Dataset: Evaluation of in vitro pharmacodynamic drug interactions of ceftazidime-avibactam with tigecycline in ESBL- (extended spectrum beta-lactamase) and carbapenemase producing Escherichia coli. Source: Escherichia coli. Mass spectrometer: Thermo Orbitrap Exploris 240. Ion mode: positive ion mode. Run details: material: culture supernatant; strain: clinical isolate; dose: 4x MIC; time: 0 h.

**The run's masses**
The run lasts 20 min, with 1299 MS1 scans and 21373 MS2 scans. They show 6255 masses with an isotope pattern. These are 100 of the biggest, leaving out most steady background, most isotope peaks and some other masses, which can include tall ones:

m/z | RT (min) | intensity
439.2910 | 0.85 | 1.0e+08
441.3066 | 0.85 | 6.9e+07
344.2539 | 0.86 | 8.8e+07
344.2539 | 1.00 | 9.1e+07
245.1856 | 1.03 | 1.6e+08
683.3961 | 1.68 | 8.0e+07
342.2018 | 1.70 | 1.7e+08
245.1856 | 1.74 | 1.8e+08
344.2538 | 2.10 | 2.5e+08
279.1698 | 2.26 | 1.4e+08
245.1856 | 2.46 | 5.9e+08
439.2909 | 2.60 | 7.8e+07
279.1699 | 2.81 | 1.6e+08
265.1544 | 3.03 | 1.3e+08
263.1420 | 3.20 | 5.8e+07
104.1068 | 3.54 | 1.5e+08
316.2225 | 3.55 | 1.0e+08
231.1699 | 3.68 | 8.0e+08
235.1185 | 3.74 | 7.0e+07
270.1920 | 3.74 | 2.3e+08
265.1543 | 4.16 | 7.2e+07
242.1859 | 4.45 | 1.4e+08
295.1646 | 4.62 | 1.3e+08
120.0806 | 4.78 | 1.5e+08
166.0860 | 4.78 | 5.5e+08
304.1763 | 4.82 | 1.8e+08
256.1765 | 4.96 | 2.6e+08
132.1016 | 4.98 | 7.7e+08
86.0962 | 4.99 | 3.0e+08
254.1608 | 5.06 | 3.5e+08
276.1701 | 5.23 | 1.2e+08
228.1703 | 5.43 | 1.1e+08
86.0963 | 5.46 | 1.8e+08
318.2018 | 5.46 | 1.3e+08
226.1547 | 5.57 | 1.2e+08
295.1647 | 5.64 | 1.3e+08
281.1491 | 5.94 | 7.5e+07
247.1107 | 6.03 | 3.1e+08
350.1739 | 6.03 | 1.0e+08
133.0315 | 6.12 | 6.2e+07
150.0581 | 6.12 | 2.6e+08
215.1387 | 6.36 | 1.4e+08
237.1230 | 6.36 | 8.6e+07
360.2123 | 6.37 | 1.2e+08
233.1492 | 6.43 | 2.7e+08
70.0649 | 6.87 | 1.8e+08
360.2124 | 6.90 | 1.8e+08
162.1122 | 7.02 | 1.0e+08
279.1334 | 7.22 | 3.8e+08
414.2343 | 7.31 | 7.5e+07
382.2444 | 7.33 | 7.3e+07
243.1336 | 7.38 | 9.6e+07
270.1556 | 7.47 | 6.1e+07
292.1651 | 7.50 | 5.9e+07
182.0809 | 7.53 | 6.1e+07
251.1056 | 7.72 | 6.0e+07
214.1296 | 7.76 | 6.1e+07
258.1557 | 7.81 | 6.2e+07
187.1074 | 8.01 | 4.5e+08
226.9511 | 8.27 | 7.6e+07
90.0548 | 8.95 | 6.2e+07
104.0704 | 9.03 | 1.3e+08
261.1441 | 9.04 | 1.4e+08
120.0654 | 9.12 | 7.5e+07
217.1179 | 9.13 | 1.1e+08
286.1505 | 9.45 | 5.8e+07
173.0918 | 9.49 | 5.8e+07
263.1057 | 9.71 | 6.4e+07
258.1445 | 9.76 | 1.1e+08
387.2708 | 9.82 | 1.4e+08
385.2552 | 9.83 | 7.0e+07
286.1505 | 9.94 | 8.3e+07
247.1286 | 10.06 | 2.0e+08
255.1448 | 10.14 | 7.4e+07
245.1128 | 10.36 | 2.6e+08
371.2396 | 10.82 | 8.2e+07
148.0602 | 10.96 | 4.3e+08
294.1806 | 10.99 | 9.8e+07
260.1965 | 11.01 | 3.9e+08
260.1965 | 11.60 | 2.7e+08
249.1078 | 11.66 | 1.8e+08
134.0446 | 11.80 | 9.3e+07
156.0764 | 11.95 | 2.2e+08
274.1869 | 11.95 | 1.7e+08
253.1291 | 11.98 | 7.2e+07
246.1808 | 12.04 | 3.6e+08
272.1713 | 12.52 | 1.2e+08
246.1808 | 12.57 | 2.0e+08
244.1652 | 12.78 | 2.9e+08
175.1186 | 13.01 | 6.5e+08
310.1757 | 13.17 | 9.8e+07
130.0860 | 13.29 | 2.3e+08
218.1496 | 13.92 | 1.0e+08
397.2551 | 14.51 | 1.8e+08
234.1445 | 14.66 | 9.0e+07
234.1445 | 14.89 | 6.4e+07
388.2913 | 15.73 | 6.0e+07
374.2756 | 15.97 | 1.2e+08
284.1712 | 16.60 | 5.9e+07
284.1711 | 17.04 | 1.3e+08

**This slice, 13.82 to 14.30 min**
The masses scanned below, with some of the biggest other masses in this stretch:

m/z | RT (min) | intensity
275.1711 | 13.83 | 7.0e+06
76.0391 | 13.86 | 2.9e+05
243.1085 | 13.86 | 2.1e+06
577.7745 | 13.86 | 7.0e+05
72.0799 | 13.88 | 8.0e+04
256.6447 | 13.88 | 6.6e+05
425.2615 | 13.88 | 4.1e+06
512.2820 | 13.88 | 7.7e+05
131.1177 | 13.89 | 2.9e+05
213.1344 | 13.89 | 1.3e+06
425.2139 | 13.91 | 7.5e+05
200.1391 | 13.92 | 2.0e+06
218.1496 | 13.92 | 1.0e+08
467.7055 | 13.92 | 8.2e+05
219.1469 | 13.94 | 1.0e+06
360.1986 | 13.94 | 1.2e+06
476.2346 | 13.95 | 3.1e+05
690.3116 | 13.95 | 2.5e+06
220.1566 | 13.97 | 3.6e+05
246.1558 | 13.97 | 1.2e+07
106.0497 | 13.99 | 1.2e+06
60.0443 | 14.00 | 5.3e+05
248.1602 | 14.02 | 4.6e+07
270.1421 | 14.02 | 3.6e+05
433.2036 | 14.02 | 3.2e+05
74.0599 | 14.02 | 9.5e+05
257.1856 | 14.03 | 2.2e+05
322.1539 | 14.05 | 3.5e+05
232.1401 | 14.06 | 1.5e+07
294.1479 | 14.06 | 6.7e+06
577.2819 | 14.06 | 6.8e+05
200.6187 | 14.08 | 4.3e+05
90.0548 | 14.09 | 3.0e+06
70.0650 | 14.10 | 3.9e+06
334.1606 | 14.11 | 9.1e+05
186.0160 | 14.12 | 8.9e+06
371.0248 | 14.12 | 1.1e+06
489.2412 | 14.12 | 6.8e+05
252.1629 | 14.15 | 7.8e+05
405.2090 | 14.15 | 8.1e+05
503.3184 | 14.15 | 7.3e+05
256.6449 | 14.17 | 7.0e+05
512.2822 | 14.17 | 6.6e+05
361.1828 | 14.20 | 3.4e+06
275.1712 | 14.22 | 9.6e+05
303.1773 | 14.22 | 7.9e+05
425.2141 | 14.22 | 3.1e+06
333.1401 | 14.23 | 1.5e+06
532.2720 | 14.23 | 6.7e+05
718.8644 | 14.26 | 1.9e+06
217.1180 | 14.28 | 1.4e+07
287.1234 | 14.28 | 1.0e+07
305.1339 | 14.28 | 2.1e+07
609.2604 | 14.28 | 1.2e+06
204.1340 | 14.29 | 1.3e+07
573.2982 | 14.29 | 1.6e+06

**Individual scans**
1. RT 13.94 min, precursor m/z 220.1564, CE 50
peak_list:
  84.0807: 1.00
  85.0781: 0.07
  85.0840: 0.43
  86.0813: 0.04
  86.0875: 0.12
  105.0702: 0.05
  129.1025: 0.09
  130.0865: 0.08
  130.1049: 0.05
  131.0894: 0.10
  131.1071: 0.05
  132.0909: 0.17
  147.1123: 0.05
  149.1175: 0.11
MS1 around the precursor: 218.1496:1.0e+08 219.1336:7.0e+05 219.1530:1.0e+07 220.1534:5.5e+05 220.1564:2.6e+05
Composition C9H20N3O3+; not identified further. The selected precursor is its M+2 isotope peak. (p = 0.96) The spectrum may be mixed.

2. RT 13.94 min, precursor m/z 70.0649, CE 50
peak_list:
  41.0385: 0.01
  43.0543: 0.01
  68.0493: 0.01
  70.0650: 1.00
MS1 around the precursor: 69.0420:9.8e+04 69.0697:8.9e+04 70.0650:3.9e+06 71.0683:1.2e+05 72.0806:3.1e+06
Composition C4H8N+; not identified further. Possibly formed in the source. (p = 0.99).
Peaks: 70.0650 = precursor; 43.0543 = C3H7+ (HCN lost); 41.0385 = C3H5+ (CH3N lost)

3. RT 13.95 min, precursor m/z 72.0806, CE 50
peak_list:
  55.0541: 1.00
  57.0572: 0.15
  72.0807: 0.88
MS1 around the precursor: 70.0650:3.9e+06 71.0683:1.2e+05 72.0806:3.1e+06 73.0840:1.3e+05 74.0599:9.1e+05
Composition C4H10N+; not identified further. Possibly formed in the source. (p = 1.00).
Peaks: 72.0807 = precursor; 55.0541 = C4H7+ (NH3 lost)

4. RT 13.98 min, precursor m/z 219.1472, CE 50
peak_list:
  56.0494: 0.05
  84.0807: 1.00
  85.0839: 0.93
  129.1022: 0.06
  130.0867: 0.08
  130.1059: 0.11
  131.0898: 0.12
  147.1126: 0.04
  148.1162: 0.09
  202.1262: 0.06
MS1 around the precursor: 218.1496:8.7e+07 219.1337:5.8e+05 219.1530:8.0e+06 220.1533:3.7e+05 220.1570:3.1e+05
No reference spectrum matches. No formula scored well. By mass alone: 129.1022 C6H13N2O+, 84.0807 C5H10N+. Often a marker: 84.0807 (lysine or pipecolate immonium); isomers are possible. The spectrum may be mixed.

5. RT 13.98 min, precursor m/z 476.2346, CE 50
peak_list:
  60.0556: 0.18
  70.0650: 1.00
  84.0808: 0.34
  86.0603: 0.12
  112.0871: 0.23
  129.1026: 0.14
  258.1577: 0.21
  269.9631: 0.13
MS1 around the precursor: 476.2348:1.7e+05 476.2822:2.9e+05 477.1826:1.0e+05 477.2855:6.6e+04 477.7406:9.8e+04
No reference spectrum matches. No formula scored well. By mass alone: 112.0871 C5H10N3+, 86.0603 C4H8NO+, 84.0808 C5H10N+, 70.0650 C4H8N+. Often a marker: 84.0808 (lysine or pipecolate immonium), 70.0650 (proline immonium); isomers are possible. The spectrum may be mixed.

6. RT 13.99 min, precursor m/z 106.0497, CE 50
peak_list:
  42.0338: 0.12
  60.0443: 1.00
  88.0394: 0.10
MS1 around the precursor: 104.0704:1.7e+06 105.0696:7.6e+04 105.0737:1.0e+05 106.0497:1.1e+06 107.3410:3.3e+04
[M+H]+ of C3H7NO3, probably SERINE, NC(CO)C(=O)O. (p = 0.72). Class: Carboxylic acids and derivatives.
Chance of each structure for C3H7NO3 [M+H]+: SERINE, NC(CO)C(=O)O: 72%; none of these: 28%
Peaks: 88.0394 = C3H6NO2+ (H2O lost); 60.0443 = C2H6NO+ (CH2O2 lost); 42.0338 = C2H4N+ (CH2O2 + H2O lost)

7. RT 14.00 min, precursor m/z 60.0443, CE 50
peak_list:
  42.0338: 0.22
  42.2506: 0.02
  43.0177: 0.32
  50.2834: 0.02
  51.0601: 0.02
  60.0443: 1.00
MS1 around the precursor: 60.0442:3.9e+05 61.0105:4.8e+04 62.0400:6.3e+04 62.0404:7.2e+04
Composition C2H6NO+; not identified further. Possibly formed in the source. (p = 1.00).
Peaks: 60.0443 = precursor; 43.0177 = C2H3O+ (NH3 lost); 42.0338 = C2H4N+ (H2O lost)

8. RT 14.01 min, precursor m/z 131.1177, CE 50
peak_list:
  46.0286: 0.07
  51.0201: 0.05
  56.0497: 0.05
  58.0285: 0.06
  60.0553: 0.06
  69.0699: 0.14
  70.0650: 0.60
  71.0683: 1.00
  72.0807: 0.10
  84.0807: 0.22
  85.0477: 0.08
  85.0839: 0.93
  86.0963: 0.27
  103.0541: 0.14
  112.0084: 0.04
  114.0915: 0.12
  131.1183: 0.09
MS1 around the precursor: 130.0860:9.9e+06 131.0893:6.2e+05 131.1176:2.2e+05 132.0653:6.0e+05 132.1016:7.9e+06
Composition C6H15N2O+; not identified further. Some main peaks are unassigned, so the spectrum may be mixed. The spectrum may be mixed.

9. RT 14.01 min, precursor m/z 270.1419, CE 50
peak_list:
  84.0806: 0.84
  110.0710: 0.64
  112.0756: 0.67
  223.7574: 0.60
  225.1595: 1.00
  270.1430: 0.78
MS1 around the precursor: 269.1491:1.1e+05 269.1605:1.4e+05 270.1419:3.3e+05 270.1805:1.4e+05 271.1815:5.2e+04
Ion formula probably C10H21N3NaO4+. (p = 0.85). Class: Carboxylic acids and derivatives.
Chance of each structure for C10H21N3O4 [M+Na]+: Lysyl threonine, CC(O)C(NC(=O)C(N)CCCCN)C(=O)O: 13%; none of these: 87%
Peaks: 270.1430 = precursor; 112.0756 = C6H10NO+ (C4H11N2NaO3 lost); 110.0710 = C5H8N3+; 84.0806 = C5H10N+ (C5H11N2NaO4 lost)

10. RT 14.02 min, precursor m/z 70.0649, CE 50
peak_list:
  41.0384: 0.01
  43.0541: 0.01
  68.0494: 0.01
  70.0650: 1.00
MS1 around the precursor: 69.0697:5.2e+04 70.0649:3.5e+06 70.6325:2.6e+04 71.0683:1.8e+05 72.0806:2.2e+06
Composition C4H8N+; not identified further. (p = 0.99).
Peaks: 70.0650 = precursor; 43.0541 = C3H7+ (HCN lost); 41.0384 = C3H5+ (CH3N lost)

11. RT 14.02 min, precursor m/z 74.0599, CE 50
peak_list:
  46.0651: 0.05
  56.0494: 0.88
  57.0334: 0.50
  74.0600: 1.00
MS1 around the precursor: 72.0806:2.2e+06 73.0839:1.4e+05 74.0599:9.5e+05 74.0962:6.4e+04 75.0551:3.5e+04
Composition C3H8NO+; not identified further. Possibly formed in the source. (p = 1.00).
Peaks: 74.0600 = precursor; 57.0334 = C3H5O+ (NH3 lost); 56.0494 = C3H6N+ (H2O lost); 46.0651 = C2H8N+ (CO lost)

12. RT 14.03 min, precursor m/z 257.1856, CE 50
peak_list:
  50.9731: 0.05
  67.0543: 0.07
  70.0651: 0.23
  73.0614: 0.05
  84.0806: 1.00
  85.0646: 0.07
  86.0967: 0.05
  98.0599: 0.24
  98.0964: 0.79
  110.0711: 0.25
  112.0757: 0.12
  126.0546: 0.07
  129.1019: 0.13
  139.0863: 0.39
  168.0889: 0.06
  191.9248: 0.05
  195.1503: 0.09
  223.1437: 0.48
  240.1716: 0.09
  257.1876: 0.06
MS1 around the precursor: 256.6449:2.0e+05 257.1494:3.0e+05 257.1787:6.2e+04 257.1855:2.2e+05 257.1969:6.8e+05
Ion formula probably C13H25N2O3+. (p = 0.54) The spectrum may be mixed.
Peaks: 257.1876 = precursor; 223.1437 = C12H19N2O2+; 139.0863 = C7H11N2O+ (C6H14O2 lost); 129.1019 = C6H13N2O+ (C7H12O2 lost); 126.0546 = C6H8NO2+ (C7H17NO lost); 112.0757 = C6H10NO+ (C7H15NO2 lost); 98.0964 = C6H12N+ (C7H13NO3 lost); 98.0599 = C5H8NO+ (C8H17NO2 lost); 86.0967 = C5H12N+ (C8H13NO3 lost); 85.0646 = C5H9O+ (C8H16N2O2 lost); 84.0806 = C5H10N+ (C8H15NO3 lost); 70.0651 = C4H8N+ (C9H17NO3 lost); 67.0543 = C5H7+ (C8H18N2O3 lost)

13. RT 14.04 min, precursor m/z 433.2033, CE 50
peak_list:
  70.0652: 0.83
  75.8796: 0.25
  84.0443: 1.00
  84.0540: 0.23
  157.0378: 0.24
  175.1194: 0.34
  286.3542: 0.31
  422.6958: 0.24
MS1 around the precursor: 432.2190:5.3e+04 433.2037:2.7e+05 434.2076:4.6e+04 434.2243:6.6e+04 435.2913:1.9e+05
[M+H]+ of C16H28N6O8; a weak lead is glutamylglutamylarginine, NC(N)=NCCCC(NC(=O)C(CCC(=O)O)NC(=O)C(N)CCC(=O)O)C(=O)O or something close to it. (p = 0.50). Class: Polypeptides. This scan alone may not settle the call.
Chance of each structure for C16H28N6O8 [M+H]+: glutamylglutamylarginine, NC(N)=NCCCC(NC(=O)C(CCC(=O)O)NC(=O)C(N)CCC(=O)O)C(=O)O: 12%; none of these: 88%
Peaks: 175.1194 = C6H15N4O2+; 84.0443 = C4H6NO+; 70.0652 = C4H8N+

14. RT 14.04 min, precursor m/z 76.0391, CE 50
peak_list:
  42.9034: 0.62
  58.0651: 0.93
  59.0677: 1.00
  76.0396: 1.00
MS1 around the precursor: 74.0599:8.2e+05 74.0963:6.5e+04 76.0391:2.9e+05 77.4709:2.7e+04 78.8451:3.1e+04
Ion formula probably C2H6NO2+.

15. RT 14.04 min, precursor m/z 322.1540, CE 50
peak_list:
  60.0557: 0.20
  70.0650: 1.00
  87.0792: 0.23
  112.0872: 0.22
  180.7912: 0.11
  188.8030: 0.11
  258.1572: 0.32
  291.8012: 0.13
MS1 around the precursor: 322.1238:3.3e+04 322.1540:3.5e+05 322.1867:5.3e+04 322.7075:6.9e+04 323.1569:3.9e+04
C11H24N5O4S+; most likely C11H23N5O4S as [M+H]+. No structure assigned. (p = 0.88). Class: Carboxylic acids and derivatives.
Peaks: 112.0872 = C5H10N3+; 70.0650 = C4H8N+

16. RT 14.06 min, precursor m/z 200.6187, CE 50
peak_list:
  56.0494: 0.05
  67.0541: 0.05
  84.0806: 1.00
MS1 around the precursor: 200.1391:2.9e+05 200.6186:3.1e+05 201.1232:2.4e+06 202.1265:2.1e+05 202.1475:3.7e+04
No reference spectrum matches. No formula scored well. The spectrum may be mixed.

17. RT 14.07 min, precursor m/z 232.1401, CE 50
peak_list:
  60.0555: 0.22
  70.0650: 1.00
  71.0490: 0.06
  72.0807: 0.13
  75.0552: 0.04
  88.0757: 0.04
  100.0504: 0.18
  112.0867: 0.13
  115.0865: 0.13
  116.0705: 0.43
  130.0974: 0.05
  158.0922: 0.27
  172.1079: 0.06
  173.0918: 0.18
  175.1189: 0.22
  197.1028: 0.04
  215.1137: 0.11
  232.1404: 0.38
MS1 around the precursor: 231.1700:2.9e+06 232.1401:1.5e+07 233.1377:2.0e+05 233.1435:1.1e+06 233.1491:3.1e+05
[M+H]+ of C8H17N5O3; a weak lead is Gly-Arg, N=C(N)NCCCC(NC(=O)CN)C(=O)O or something close to it. (p = 0.66). Class: Carboxylic acids and derivatives.
Peaks: 232.1404 = precursor; 215.1137 = C8H15N4O3+ (NH3 lost); 197.1028 = C8H13N4O2+ (H2O + NH3 lost); 175.1189 = C6H15N4O2+ (C2H3NO lost); 173.0918 = C7H13N2O3+ (CH5N3 lost); 172.1079 = C7H14N3O2+ (CH4N2O lost); 158.0922 = C6H12N3O2+ (C2H6N2O lost); 130.0974 = C5H12N3O+ (C3H6N2O2 lost); 116.0705 = C5H10NO2+ (C3H8N4O lost); 115.0865 = C5H11N2O+ (C3H7N3O2 lost); 112.0867 = C5H10N3+ (C3H8N2O3 lost); 100.0504 = C3H6N3O+ (C5H12N2O2 lost); 88.0757 = C4H10NO+ (C4H8N4O2 lost); 75.0552 = C2H7N2O+ (C6H11N3O2 lost); 72.0807 = C4H10N+ (C4H8N4O3 lost); 71.0490 = C4H7O+ (C4H11N5O2 lost); 70.0650 = C4H8N+ (C4H10N4O3 lost)

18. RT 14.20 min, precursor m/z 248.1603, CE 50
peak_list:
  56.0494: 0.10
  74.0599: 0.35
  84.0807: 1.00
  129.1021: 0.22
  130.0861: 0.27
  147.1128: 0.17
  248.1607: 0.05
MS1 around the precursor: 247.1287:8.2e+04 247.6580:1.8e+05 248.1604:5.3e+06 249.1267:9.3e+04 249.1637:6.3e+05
Likely Thr-Lys, CC(O)C(N)C(=O)NC(CCCCN)C(=O)O or a close isomer (C10H21N3O4, [M+H]+). (p = 0.73). Class: Carboxylic acids and derivatives.
Peaks: 248.1607 = precursor; 147.1128 = C6H15N2O2+ (C4H7NO2 lost); 130.0861 = C6H12NO2+ (C4H10N2O2 lost); 129.1021 = C6H13N2O+ (C4H9NO3 lost); 84.0807 = C5H10N+ (C5H12N2O4 lost); 74.0599 = C3H8NO+ (C7H14N2O3 lost); 56.0494 = C3H6N+ (C7H16N2O4 lost)

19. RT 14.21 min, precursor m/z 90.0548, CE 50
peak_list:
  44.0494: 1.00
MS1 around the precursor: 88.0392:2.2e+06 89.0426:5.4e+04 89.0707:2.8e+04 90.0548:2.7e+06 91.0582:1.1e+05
C3H8NO2+; most likely C3H7NO2 as [M+H]+. No structure assigned. (p = 0.83).
Chance of each structure for C3H7NO2 [M+H]+: Sarcosine, CNCC(=O)O: 37%; none of these: 63%
Peaks: 44.0494 = C2H6N+ (CH2O2 lost)

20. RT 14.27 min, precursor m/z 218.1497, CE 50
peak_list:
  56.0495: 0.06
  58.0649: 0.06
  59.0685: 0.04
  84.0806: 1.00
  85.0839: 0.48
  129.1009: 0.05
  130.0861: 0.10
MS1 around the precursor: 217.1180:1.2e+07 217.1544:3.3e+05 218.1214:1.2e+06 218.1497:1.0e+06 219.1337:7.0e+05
Composition C9H20N3O3+; not identified further. (p = 0.97) Class: Carboxylic acids and derivatives. This scan alone may not settle the call. The spectrum may be mixed.
Peaks: 130.0861 = C6H12NO2+ (C3H8N2O lost); 84.0806 = C5H10N+ (C4H10N2O3 lost); 58.0649 = C3H8N+ (C6H12N2O3 lost); 56.0495 = C3H6N+ (C6H14N2O3 lost)

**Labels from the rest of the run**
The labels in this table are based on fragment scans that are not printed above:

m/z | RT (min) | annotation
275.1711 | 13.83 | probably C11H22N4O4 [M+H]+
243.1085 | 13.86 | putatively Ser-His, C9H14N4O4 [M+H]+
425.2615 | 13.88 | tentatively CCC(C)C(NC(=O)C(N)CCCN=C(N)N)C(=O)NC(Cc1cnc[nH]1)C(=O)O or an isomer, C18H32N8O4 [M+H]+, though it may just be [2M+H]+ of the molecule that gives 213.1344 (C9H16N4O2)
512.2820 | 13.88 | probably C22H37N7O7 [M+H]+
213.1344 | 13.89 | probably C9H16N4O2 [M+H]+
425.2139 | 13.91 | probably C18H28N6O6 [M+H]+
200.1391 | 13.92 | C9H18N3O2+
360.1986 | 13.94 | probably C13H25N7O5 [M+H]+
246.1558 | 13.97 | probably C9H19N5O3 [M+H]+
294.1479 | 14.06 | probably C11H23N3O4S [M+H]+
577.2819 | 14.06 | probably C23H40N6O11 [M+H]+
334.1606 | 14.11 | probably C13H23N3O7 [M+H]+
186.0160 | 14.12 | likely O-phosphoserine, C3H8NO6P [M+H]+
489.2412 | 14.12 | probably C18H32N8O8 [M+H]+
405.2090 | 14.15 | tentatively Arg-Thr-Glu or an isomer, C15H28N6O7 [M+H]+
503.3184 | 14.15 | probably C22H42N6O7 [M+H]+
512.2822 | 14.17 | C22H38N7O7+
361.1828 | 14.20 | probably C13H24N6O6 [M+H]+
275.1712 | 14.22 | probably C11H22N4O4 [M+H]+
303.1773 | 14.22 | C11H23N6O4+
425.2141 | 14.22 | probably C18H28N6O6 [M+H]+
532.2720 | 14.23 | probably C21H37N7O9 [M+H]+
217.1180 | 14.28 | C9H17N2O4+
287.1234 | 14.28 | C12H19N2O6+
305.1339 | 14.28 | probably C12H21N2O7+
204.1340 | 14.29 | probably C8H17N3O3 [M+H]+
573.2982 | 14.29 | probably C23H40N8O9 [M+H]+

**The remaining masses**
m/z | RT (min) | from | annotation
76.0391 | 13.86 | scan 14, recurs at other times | tentatively C2H6NO2+ (perhaps background, or a peak's tail)
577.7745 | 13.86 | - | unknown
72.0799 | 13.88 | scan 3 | C4H10N+
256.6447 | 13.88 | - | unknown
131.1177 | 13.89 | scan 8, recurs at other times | probably C6H15N2O+ (the spectrum may be mixed) (perhaps background, or a peak's tail)
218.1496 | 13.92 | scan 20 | probably C9H20N3O3+ (the spectrum may be mixed)
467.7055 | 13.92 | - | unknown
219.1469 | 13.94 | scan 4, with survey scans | probably an isotope peak of 218.1496
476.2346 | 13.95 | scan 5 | unknown
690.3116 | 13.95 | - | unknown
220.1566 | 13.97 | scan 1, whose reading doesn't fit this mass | unknown
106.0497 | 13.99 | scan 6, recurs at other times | likely SERINE, C3H7NO3 [M+H]+ (perhaps background, or a peak's tail)
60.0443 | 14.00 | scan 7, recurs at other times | C2H6NO+ (perhaps background, or a peak's tail)
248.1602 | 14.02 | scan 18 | likely Thr-Lys or an isomer, C10H21N3O4 [M+H]+
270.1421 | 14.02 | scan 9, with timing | probably [M+Na]+ of the molecule that gives 248.1602 (likely Thr-Lys or an isomer)
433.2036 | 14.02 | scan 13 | tentatively glutamylglutamylarginine or an isomer, C16H28N6O8 [M+H]+
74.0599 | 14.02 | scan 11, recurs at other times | C3H8NO+ (perhaps background, or a peak's tail)
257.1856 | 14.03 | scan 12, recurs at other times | tentatively C13H25N2O3+ (the spectrum may be mixed) (perhaps background, or a peak's tail)
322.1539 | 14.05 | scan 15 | probably C11H23N5O4S [M+H]+
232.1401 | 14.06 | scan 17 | tentatively Gly-Arg or an isomer, C8H17N5O3 [M+H]+
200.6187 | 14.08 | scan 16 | unknown
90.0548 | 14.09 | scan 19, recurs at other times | probably C3H7NO2 [M+H]+ (perhaps background, or a peak's tail)
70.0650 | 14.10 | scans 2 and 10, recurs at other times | C4H8N+ (perhaps background, or a peak's tail)
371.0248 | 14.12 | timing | probably [2M+H]+ of the molecule that gives 186.0160 (likely O-phosphoserine)
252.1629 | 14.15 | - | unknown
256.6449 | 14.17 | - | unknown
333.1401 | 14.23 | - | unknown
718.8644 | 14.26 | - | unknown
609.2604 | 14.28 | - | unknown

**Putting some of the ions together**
- At 14.02 min, 2 masses probably come from one molecule, likely Thr-Lys or an isomer (C10H21N3O4): 248.1602 [M+H]+ and 270.1421 [M+Na]+.
- At 14.12 min, 2 masses probably come from one molecule, likely O-phosphoserine (C3H8NO6P): 186.0160 [M+H]+ and 371.0248 [2M+H]+.